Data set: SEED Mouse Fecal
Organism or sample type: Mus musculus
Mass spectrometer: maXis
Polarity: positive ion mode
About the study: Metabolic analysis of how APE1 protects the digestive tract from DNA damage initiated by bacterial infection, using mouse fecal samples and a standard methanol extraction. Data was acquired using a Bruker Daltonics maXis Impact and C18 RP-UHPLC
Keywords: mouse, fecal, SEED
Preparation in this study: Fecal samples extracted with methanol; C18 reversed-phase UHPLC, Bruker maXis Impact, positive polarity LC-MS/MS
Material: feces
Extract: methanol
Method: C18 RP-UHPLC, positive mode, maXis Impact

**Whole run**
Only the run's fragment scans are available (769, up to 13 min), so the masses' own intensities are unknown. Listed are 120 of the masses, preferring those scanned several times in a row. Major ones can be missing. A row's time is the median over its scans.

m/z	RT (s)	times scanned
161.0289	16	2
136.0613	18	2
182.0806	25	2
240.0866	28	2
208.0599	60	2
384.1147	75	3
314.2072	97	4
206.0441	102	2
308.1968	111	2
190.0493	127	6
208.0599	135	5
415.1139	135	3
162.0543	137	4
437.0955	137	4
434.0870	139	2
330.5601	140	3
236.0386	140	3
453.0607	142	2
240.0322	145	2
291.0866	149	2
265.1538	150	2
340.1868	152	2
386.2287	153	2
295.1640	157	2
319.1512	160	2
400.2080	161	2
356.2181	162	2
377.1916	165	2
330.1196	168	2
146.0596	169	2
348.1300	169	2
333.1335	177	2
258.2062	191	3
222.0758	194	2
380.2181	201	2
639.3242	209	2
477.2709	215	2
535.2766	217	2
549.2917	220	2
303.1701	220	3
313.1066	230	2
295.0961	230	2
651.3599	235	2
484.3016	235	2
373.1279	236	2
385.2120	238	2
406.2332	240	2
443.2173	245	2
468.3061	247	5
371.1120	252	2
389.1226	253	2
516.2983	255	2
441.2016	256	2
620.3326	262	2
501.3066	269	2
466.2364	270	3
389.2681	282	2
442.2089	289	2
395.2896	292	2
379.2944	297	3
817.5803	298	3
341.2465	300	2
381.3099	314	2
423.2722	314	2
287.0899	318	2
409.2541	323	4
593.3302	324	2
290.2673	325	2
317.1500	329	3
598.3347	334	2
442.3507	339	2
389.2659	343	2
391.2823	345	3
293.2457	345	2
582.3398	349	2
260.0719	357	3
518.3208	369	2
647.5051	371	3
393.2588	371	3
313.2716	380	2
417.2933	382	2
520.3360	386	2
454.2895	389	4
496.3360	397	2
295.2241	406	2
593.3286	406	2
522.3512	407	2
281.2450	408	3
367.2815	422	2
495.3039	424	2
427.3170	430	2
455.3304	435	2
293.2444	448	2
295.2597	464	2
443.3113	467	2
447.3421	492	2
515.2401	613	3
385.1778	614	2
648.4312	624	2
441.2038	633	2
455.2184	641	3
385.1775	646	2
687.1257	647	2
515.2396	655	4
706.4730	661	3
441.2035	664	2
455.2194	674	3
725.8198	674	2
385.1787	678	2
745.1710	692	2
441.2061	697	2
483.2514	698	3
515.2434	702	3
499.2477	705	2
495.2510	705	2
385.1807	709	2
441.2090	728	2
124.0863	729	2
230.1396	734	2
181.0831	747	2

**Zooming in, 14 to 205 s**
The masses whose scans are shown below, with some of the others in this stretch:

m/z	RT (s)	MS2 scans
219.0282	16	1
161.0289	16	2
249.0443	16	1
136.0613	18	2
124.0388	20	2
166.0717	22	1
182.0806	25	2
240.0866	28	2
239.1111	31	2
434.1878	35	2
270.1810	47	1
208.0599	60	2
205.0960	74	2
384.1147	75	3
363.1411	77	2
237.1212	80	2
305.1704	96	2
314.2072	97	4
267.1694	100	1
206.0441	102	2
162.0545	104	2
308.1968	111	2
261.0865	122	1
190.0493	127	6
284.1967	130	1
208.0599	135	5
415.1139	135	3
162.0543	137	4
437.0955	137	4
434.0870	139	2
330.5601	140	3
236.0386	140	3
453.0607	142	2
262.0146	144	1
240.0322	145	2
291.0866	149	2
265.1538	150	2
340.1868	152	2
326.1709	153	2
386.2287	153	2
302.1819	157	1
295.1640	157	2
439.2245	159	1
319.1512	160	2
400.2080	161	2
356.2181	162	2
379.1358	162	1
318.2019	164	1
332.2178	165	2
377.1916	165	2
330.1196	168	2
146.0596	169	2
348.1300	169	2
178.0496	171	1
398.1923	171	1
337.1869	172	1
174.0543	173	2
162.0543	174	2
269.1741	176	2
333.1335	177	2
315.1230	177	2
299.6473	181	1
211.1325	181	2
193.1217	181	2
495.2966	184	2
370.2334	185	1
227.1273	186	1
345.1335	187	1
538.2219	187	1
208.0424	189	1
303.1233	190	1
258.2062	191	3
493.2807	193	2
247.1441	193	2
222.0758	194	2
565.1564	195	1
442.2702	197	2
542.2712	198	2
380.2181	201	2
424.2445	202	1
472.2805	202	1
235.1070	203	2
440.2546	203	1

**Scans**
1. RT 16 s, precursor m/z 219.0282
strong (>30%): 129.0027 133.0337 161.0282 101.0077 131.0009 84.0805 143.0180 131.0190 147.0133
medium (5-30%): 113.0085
No confident match or formula.

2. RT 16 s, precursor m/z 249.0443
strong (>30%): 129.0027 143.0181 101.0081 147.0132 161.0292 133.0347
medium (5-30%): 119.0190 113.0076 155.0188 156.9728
No annotation.

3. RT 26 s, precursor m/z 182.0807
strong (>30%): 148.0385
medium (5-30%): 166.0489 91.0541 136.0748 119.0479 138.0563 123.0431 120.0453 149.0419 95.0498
[M+H]+ of C9H11NO3, probably Tyrosine, NC(Cc1ccc(O)cc1)C(=O)O. Likely class: Carboxylic acids and derivatives.
Peak assignments: m/z 166.0489 C8H8NO3+ (CH4 lost) | m/z 148.0385 C8H6NO2+ | m/z 136.0748 C8H10NO+ tyrosine immonium | m/z 123.0431 C7H7O2+ (C2H5NO lost) | m/z 120.0453 C7H6NO+ (C2H6O2 lost) | m/z 119.0479 C8H7O+ (CH5NO2 lost) | m/z 95.0498 C6H7O+ (C3H5NO2 lost) | m/z 91.0541 C7H7+ benzyl/tropylium
Possible structures for C9H11NO3 [M+H]+ (probability): Tyrosine, NC(Cc1ccc(O)cc1)C(=O)O 0.71 | other 0.29

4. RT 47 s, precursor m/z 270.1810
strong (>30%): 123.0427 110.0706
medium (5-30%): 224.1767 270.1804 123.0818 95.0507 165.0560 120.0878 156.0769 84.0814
Tentative composition C13H24N3O3+. This ion alone may not settle the call.
Peak assignments: m/z 270.1804 precursor | m/z 224.1767 C12H22N3O+ (CH2O2 lost) | m/z 156.0769 C6H10N3O2+ | m/z 123.0427 C7H7O2+ | m/z 110.0706 C5H8N3+ | m/z 84.0814 C5H10N+

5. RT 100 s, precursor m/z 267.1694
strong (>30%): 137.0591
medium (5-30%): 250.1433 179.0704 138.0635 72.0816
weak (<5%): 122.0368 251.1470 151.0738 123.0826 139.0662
[M+H]+ of C14H22N2O3, probably COc1cc(CCC(=O)NCCCCN)ccc1O. Likely class: Phenols. A better scan would help confirm this.
Peak assignments: m/z 250.1433 C14H20NO3+ (NH3 lost) | m/z 179.0704 C10H11O3+ (C4H12N2 lost) | m/z 137.0591 C8H9O2+ | m/z 72.0816 C4H10N+
Possible structures for C14H22N2O3 [M+H]+ (probability): COc1cc(CCC(=O)NCCCCN)ccc1O 0.72 | other 0.28

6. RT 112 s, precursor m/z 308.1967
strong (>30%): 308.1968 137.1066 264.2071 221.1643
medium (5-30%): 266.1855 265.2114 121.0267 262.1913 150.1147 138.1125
Likely formula C16H25N3O3 ([M+H]+, ion C16H26N3O3+). Likely class: Carboxylic acids and derivatives. A better scan would help confirm this.
Peak assignments: m/z 308.1968 precursor | m/z 266.1855 C14H24N3O2+ (C2H2O lost) | m/z 264.2071 C15H26N3O+ (CO2 lost) | m/z 262.1913 C15H24N3O+ (CH2O2 lost) | m/z 221.1643 C13H21N2O+ (C3H5NO2 lost) | m/z 137.1066 C8H13N2+ | m/z 121.0267 C7H5O2+

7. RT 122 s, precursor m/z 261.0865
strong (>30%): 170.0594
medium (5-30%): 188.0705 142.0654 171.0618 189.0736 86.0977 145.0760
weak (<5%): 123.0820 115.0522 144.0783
Tentatively O=C(O)C1Cc2c([nH]c3ccccc23)C(C(=O)O)N1 (C13H12N2O4, [M+H]+).
Peak assignments: m/z 188.0705 C11H10NO2+ (C2H3NO2 lost) | m/z 170.0594 C11H8NO+ (C2H5NO3 lost) | m/z 145.0760 C9H9N2+ | m/z 142.0654 C10H8N+
Possible structures for C13H12N2O4 [M+H]+ (probability): O=C(O)C1Cc2c([nH]c3ccccc23)C(C(=O)O)N1 0.59 | other 0.41

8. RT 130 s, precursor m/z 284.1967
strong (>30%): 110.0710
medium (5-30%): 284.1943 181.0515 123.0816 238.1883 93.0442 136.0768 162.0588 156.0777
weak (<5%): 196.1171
Tentative composition C14H26N3O3+. Likely class: Carboxylic acids and derivatives.
Peak assignments: m/z 284.1943 precursor | m/z 238.1883 C13H24N3O+ (CH2O2 lost) | m/z 110.0710 C5H8N3+ | m/z 93.0442 C5H5N2+

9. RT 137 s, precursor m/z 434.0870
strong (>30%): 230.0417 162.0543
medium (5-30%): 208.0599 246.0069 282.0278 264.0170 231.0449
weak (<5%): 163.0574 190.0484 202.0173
Formula candidates: C20H20NO8S+ 0.17.

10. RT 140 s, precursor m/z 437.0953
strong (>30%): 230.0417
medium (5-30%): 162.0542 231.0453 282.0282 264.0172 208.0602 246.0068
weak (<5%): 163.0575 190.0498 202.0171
Tentative composition C20H18N2NaO8+.
Peak assignments: m/z 208.0602 C10H10NO4+ | m/z 162.0542 C9H8NO2+

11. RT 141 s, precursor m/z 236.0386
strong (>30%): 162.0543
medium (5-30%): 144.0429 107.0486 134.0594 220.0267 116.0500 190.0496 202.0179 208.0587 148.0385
Formula candidates: C11H10NO3S+ 0.31.

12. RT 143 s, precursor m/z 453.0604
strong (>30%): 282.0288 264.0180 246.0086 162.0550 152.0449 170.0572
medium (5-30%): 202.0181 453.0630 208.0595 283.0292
Unknown.

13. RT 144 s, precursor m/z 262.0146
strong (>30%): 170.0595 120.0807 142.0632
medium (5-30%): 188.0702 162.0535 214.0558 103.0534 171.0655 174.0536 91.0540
Composition C10H9NNaO4S+; not identified further. This ion alone may not settle the call. Much of the strong signal is not assigned to this ion.

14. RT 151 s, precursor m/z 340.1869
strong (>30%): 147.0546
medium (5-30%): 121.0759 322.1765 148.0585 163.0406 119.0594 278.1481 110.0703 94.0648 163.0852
Likely formula C16H25N3O5 ([M+H]+, ion C16H26N3O5+). A better scan would help confirm this.
Peak assignments: m/z 322.1765 C16H24N3O4+ (H2O lost) | m/z 278.1481 C14H20N3O3+ (C2H6O2 lost) | m/z 163.0852 C9H11N2O+ | m/z 147.0546 C8H7N2O+ | m/z 121.0759 C7H9N2+ | m/z 119.0594 C7H7N2+ | m/z 110.0703 C5H8N3+ | m/z 94.0648 C6H8N+

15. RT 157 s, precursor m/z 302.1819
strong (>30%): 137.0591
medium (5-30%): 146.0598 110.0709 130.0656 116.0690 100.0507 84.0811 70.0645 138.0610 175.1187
Fragments with one fitting formula: 116.0690 C5H10NO2+, 84.0811 C5H10N+, 70.0645 C4H8N+.

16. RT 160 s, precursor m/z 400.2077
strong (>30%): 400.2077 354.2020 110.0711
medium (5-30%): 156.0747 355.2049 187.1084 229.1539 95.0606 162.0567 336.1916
Likely formula C18H29N3O7 ([M+H]+, ion C18H30N3O7+). A better scan would help confirm this.
Peak assignments: m/z 400.2077 precursor | m/z 354.2020 C17H28N3O5+ (CH2O2 lost) | m/z 336.1916 C17H26N3O4+ (CH2O2 + H2O lost) | m/z 229.1539 C11H21N2O3+ | m/z 187.1084 C8H15N2O3+ | m/z 156.0747 C6H10N3O2+ | m/z 110.0711 C5H8N3+ | m/z 95.0606 C5H7N2+
Possible structures for C18H29N3O7 [M+H]+ (probability): O=C(CCCCCCCC(=O)OCC(O)CO)NC(Cc1cnc[nH]1)C(=O)O (in silico) 0.09 | CCC(CO)(CO)COC(=O)CCCCC(=O)NC(Cc1cnc[nH]1)C(=O)O (in silico) 0.03 | other 0.88

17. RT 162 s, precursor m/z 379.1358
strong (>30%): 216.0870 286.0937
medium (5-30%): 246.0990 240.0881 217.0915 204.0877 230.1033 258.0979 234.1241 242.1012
Likely formula C15H18N6O6 ([M+H]+, ion C15H19N6O6+).
Peak assignments: m/z 286.0937 C13H12N5O3+ (C2H7NO3 lost) | m/z 204.0877 C9H10N5O+
Possible structures for C15H18N6O6 [M+H]+ (probability): COC(=O)NC(C(=O)O)C(O)Cc1c(C)nc2n(C)c3nc[nH]c3c(=O)n12 (in silico) 0.22 | other 0.78

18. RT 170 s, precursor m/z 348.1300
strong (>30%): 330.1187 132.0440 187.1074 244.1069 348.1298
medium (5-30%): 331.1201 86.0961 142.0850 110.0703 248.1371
Tentative composition C15H18N5O5+. This ion alone may not settle the call.
Peak assignments: m/z 348.1298 precursor | m/z 330.1187 C15H16N5O4+ (H2O lost) | m/z 248.1371 C13H18N3O2+ (C2N2O3 lost) | m/z 244.1069 C13H14N3O2+ | m/z 142.0850 C7H12NO2+ | m/z 132.0440 C8H6NO+ | m/z 110.0703 C5H8N3+ | m/z 86.0961 C5H12N+

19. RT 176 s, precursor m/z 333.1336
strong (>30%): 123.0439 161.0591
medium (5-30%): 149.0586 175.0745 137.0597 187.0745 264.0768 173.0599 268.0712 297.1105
Tentative composition C18H21O6+.
Peak assignments: m/z 297.1105 C18H17O4+ (2 H2O lost) | m/z 187.0745 C12H11O2+ | m/z 175.0745 C11H11O2+ | m/z 173.0599 C11H9O2+ | m/z 161.0591 C10H9O2+ | m/z 149.0586 C9H9O2+ | m/z 137.0597 C8H9O2+ | m/z 123.0439 C7H7O2+

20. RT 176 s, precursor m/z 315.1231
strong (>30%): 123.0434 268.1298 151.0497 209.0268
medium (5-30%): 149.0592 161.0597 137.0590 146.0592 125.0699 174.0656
Tentative composition C18H19O5+.

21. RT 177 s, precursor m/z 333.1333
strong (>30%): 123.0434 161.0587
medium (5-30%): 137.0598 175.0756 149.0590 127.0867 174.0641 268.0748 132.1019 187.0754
Likely formula C18H20O6 ([M+H]+, ion C18H21O6+).
Peak assignments: m/z 187.0754 C12H11O2+ | m/z 175.0756 C11H11O2+ | m/z 161.0587 C10H9O2+ | m/z 149.0590 C9H9O2+ | m/z 137.0598 C8H9O2+ | m/z 123.0434 C7H7O2+

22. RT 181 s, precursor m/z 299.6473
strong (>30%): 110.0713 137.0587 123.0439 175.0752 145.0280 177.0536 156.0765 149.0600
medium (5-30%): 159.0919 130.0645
Unknown.

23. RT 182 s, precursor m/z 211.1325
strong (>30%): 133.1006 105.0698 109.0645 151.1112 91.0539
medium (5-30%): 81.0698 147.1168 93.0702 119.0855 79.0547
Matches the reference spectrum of Jasmonic acid. Formula C12H18O3, ion [M+H]+, structure CCC=CCC1C(=O)CCC1CC(=O)O. Class: Lipids and lipid-like molecules > Fatty Acyls.
Peak assignments: m/z 151.1112 C10H15O+ (C2H4O2 lost) | m/z 147.1168 C11H15+ (CH2O2 + H2O lost) | m/z 133.1006 C10H13+ (C2H6O3 lost) | m/z 119.0855 C9H11+ (C3H8O3 lost) | m/z 109.0645 C7H9O+ | m/z 105.0698 C8H9+ | m/z 93.0702 C7H9+ | m/z 91.0539 C7H7+ | m/z 81.0698 C6H9+ | m/z 79.0547 C6H7+

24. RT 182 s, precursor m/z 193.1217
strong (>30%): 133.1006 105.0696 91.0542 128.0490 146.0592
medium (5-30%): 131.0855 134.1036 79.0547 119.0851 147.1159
Elutes with scan 23, and together they fit one molecule, C12H18O3, as [M+H]+ there and [M+H-H2O]+ here. The ion is then C12H17O2+.
Peak assignments: m/z 147.1159 C11H15+ (CH2O2 lost) | m/z 133.1006 C10H13+ (C2H4O2 lost) | m/z 131.0855 C10H11+ (C2H6O2 lost) | m/z 119.0851 C9H11+ (C3H6O2 lost) | m/z 105.0696 C8H9+ (C4H8O2 lost) | m/z 91.0542 C7H7+ | m/z 79.0547 C6H7+
Possible structures for C12H18O3 [M+H-H2O]+ (probability): Jasmonic acid, CCC=CCC1C(=O)CCC1CC(=O)O 0.12 | other 0.88

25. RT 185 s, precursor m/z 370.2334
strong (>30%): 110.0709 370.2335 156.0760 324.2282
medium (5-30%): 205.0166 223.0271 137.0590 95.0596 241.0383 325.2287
Tentative composition C18H32N3O5+.
Peak assignments: m/z 370.2335 precursor | m/z 324.2282 C17H30N3O3+ (CH2O2 lost) | m/z 156.0760 C6H10N3O2+ | m/z 137.0590 C8H9O2+ | m/z 110.0709 C5H8N3+ | m/z 95.0596 C5H7N2+

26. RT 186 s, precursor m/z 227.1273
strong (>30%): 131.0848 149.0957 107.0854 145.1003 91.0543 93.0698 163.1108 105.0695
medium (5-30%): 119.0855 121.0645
[M+H]+ of 12-hydroxyjasmonic acid (C12H18O4); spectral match. O=C(O)CC1CCC(=O)C1CC=CCCO. (Lipids and lipid-like molecules / Fatty Acyls).
Peak assignments: m/z 163.1108 C11H15O+ (CH2O2 + H2O lost) | m/z 149.0957 C10H13O+ (C2H6O3 lost) | m/z 145.1003 C11H13+ | m/z 131.0848 C10H11+ | m/z 121.0645 C8H9O+ | m/z 119.0855 C9H11+ | m/z 107.0854 C8H11+ | m/z 105.0695 C8H9+ | m/z 93.0698 C7H9+ | m/z 91.0543 C7H7+

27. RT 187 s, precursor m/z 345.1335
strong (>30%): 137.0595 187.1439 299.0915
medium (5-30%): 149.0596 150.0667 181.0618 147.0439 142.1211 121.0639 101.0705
Tentative composition C19H21O6+.
Peak assignments: m/z 299.0915 C17H15O5+ (C2H6O lost) | m/z 149.0596 C9H9O2+ | m/z 147.0439 C9H7O2+ | m/z 137.0595 C8H9O2+ | m/z 121.0639 C8H9O+

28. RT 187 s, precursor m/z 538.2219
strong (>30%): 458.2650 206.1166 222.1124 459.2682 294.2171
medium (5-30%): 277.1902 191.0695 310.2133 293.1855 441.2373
Likely formula C25H35N3O8S ([M+H]+, ion C25H36N3O8S+). A better scan would help confirm this.
Peak assignments: m/z 458.2650 C25H36N3O5+ (SO3 lost) | m/z 441.2373 C25H33N2O5+ (H3NO3S lost) | m/z 277.1902 C16H25N2O2+ | m/z 222.1124 C12H16NO3+ | m/z 206.1166 C12H16NO2+ | m/z 191.0695 C11H11O3+

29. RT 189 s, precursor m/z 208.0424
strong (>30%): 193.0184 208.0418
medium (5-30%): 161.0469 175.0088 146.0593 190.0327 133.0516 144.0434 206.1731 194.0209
Tentative composition C10H10NO2S+.
Peak assignments: m/z 208.0418 precursor | m/z 190.0327 C10H8NOS+ (H2O lost) | m/z 146.0593 C9H8NO+ (CH2OS lost) | m/z 144.0434 C9H6NO+ (CH4OS lost)

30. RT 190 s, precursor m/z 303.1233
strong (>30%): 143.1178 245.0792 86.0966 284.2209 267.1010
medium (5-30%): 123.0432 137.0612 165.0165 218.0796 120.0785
Precursor loses 2 H2O to 267.1010. Fragments with one fitting formula: 86.0966 C5H12N+. Commonly read as 86.0966 (leucine or isoleucine immonium), though other structures fit.

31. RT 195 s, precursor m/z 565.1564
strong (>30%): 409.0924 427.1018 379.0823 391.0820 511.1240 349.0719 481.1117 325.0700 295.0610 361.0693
[M+H]+ of Isoschaftoside (C26H28O14); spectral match. O=c1cc(-c2ccc(O)cc2)oc2c(C3OC(CO)C(O)C(O)C3O)c(O)c(C3OCC(O)C(O)C3O)c(O)c12 The spectrum does not separate it from Schaftoside (O=c1cc(-c2ccc(O)cc2)oc2c(C3OCC(O)C(O)C3O)c(O)c(C3OC(CO)C(O)C(O)C3O)c(O)c12). (Phenylpropanoids and polyketides / Flavonoids).
Peak assignments: m/z 511.1240 C26H23O11+ (3 H2O lost) | m/z 481.1117 C25H21O10+ | m/z 409.0924 C15H21O13+ | m/z 391.0820 C15H19O12+ | m/z 379.0823 C14H19O12+ | m/z 349.0719 C13H17O11+ | m/z 325.0700 C18H13O6+ | m/z 295.0610 C17H11O5+

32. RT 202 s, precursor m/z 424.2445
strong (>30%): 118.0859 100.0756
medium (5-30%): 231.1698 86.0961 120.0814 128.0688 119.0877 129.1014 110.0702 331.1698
Likely formula C21H33N3O6 ([M+H]+, ion C21H34N3O6+). Likely class: Carboxylic acids and derivatives.
Peak assignments: m/z 231.1698 C11H23N2O3+ | m/z 129.1014 C6H13N2O+ | m/z 128.0688 C6H10NO2+ | m/z 120.0814 C8H10N+ | m/z 118.0859 C5H12NO2+ | m/z 110.0702 C5H8N3+ | m/z 100.0756 C5H10NO+ | m/z 86.0961 C5H12N+

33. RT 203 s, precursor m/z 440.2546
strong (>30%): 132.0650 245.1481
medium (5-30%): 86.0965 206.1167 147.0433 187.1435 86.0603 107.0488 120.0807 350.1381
Likely formula C25H33N3O4 ([M+H]+, ion C25H34N3O4+). A better scan would help confirm this.
Peak assignments: m/z 245.1481 C11H21N2O4+ | m/z 206.1167 C12H16NO2+ | m/z 187.1435 C9H19N2O2+ | m/z 147.0433 C9H7O2+ | m/z 132.0650 C5H10NO3+ | m/z 120.0807 C8H10N+ | m/z 107.0488 C7H7O+ | m/z 86.0965 C5H12N+ | m/z 86.0603 C4H8NO+
Possible structures for C25H33N3O4 [M+H]+ (probability): O=C(C=Cc1ccc(O)cc1)NCCCCNCCCNC(=O)CCc1ccc(O)cc1 (in silico) 0.12 | O=C1CC(c2ccc(O)cc2)NCCCN(C(=O)CCc2ccc(O)cc2)CCCCN1 (in silico) 0.04 | other 0.84

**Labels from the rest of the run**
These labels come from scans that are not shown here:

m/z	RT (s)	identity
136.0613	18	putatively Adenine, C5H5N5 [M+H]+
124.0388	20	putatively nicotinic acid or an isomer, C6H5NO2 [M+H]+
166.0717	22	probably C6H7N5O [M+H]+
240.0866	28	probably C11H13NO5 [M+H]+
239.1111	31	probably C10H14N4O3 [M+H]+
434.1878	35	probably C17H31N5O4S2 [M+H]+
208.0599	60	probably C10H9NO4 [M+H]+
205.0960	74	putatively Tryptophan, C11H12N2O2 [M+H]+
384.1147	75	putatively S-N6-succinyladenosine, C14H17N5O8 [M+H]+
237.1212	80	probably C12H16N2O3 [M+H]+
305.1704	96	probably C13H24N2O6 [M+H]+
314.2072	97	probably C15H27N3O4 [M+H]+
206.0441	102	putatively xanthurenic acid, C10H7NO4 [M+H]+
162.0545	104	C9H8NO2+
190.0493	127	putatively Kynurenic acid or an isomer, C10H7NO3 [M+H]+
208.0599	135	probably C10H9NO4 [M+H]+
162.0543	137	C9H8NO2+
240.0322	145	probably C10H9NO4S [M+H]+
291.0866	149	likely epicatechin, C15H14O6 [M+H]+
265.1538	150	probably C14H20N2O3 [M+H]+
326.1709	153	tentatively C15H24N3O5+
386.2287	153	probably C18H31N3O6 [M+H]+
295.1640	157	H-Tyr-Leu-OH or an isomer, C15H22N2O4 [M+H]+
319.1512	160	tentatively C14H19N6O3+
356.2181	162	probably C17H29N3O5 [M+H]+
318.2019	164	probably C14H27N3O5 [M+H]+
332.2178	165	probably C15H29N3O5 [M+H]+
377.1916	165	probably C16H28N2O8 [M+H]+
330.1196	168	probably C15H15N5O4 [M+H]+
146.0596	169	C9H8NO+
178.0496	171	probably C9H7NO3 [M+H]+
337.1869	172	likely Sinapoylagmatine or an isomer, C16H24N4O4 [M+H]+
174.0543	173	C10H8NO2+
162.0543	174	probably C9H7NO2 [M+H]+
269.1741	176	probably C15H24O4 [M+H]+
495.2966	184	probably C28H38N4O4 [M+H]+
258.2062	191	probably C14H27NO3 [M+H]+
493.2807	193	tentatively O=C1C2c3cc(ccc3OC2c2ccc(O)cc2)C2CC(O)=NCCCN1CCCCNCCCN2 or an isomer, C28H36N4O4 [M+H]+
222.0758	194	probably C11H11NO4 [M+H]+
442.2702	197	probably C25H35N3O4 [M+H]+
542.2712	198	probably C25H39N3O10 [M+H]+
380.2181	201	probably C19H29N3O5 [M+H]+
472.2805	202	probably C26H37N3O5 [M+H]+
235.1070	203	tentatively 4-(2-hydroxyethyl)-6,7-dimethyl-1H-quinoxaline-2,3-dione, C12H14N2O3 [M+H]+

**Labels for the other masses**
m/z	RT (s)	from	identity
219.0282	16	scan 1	unknown
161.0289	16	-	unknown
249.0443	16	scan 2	unknown
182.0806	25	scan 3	likely Tyrosine, C9H11NO3 [M+H]+
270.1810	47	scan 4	tentatively C13H24N3O3+
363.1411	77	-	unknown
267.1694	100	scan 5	likely COc1cc(CCC(=O)NCCCCN)ccc1O, C14H22N2O3 [M+H]+
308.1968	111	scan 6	probably C16H25N3O3 [M+H]+
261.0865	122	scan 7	tentatively O=C(O)C1Cc2c([nH]c3ccccc23)C(C(=O)O)N1, C13H12N2O4 [M+H]+
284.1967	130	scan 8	tentatively C14H26N3O3+
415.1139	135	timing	probably [2M+H]+ of the molecule that gives 208.0599 (C10H9NO4)
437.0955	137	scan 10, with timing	probably [2M+Na]+ of the molecule that gives 208.0599 (C10H9NO4)
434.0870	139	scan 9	unknown
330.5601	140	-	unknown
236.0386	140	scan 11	unknown
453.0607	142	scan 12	unknown
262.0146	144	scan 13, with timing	probably [M+Na]+ of the molecule that gives 240.0322 (C10H9NO4S)
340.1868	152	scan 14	probably C16H25N3O5 [M+H]+
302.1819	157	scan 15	unknown
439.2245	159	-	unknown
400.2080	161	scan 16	probably C18H29N3O7 [M+H]+
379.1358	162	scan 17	probably C15H18N6O6 [M+H]+
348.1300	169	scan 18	tentatively C15H18N5O5+
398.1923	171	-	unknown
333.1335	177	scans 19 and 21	probably C18H20O6 [M+H]+
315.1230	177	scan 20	tentatively C18H19O5+
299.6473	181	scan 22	unknown
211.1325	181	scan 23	putatively Jasmonic acid, C12H18O3 [M+H]+
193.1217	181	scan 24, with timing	probably [M+H-H2O]+ of the molecule that gives 211.1325 (putatively Jasmonic acid)
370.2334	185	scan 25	tentatively C18H32N3O5+
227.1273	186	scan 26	putatively 12-hydroxyjasmonic acid, C12H18O4 [M+H]+
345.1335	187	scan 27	tentatively C19H21O6+
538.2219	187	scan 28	probably C25H35N3O8S [M+H]+
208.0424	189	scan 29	tentatively C10H10NO2S+
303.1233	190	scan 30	unknown
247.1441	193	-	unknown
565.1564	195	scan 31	putatively Isoschaftoside or an isomer, C26H28O14 [M+H]+
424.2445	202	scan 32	probably C21H33N3O6 [M+H]+
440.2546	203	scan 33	probably C25H33N3O4 [M+H]+

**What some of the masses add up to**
- At 135 s, 3 masses probably come from one molecule, C10H9NO4: 208.0599 [M+H]+, 415.1139 [2M+H]+ and 437.0955 [2M+Na]+.
- At 145 s, 2 masses probably come from one molecule, C10H9NO4S: 240.0322 [M+H]+ and 262.0146 [M+Na]+.
- At 181 s, 2 masses probably come from one molecule, putatively Jasmonic acid (C12H18O3): 211.1325 [M+H]+ and 193.1217 [M+H-H2O]+.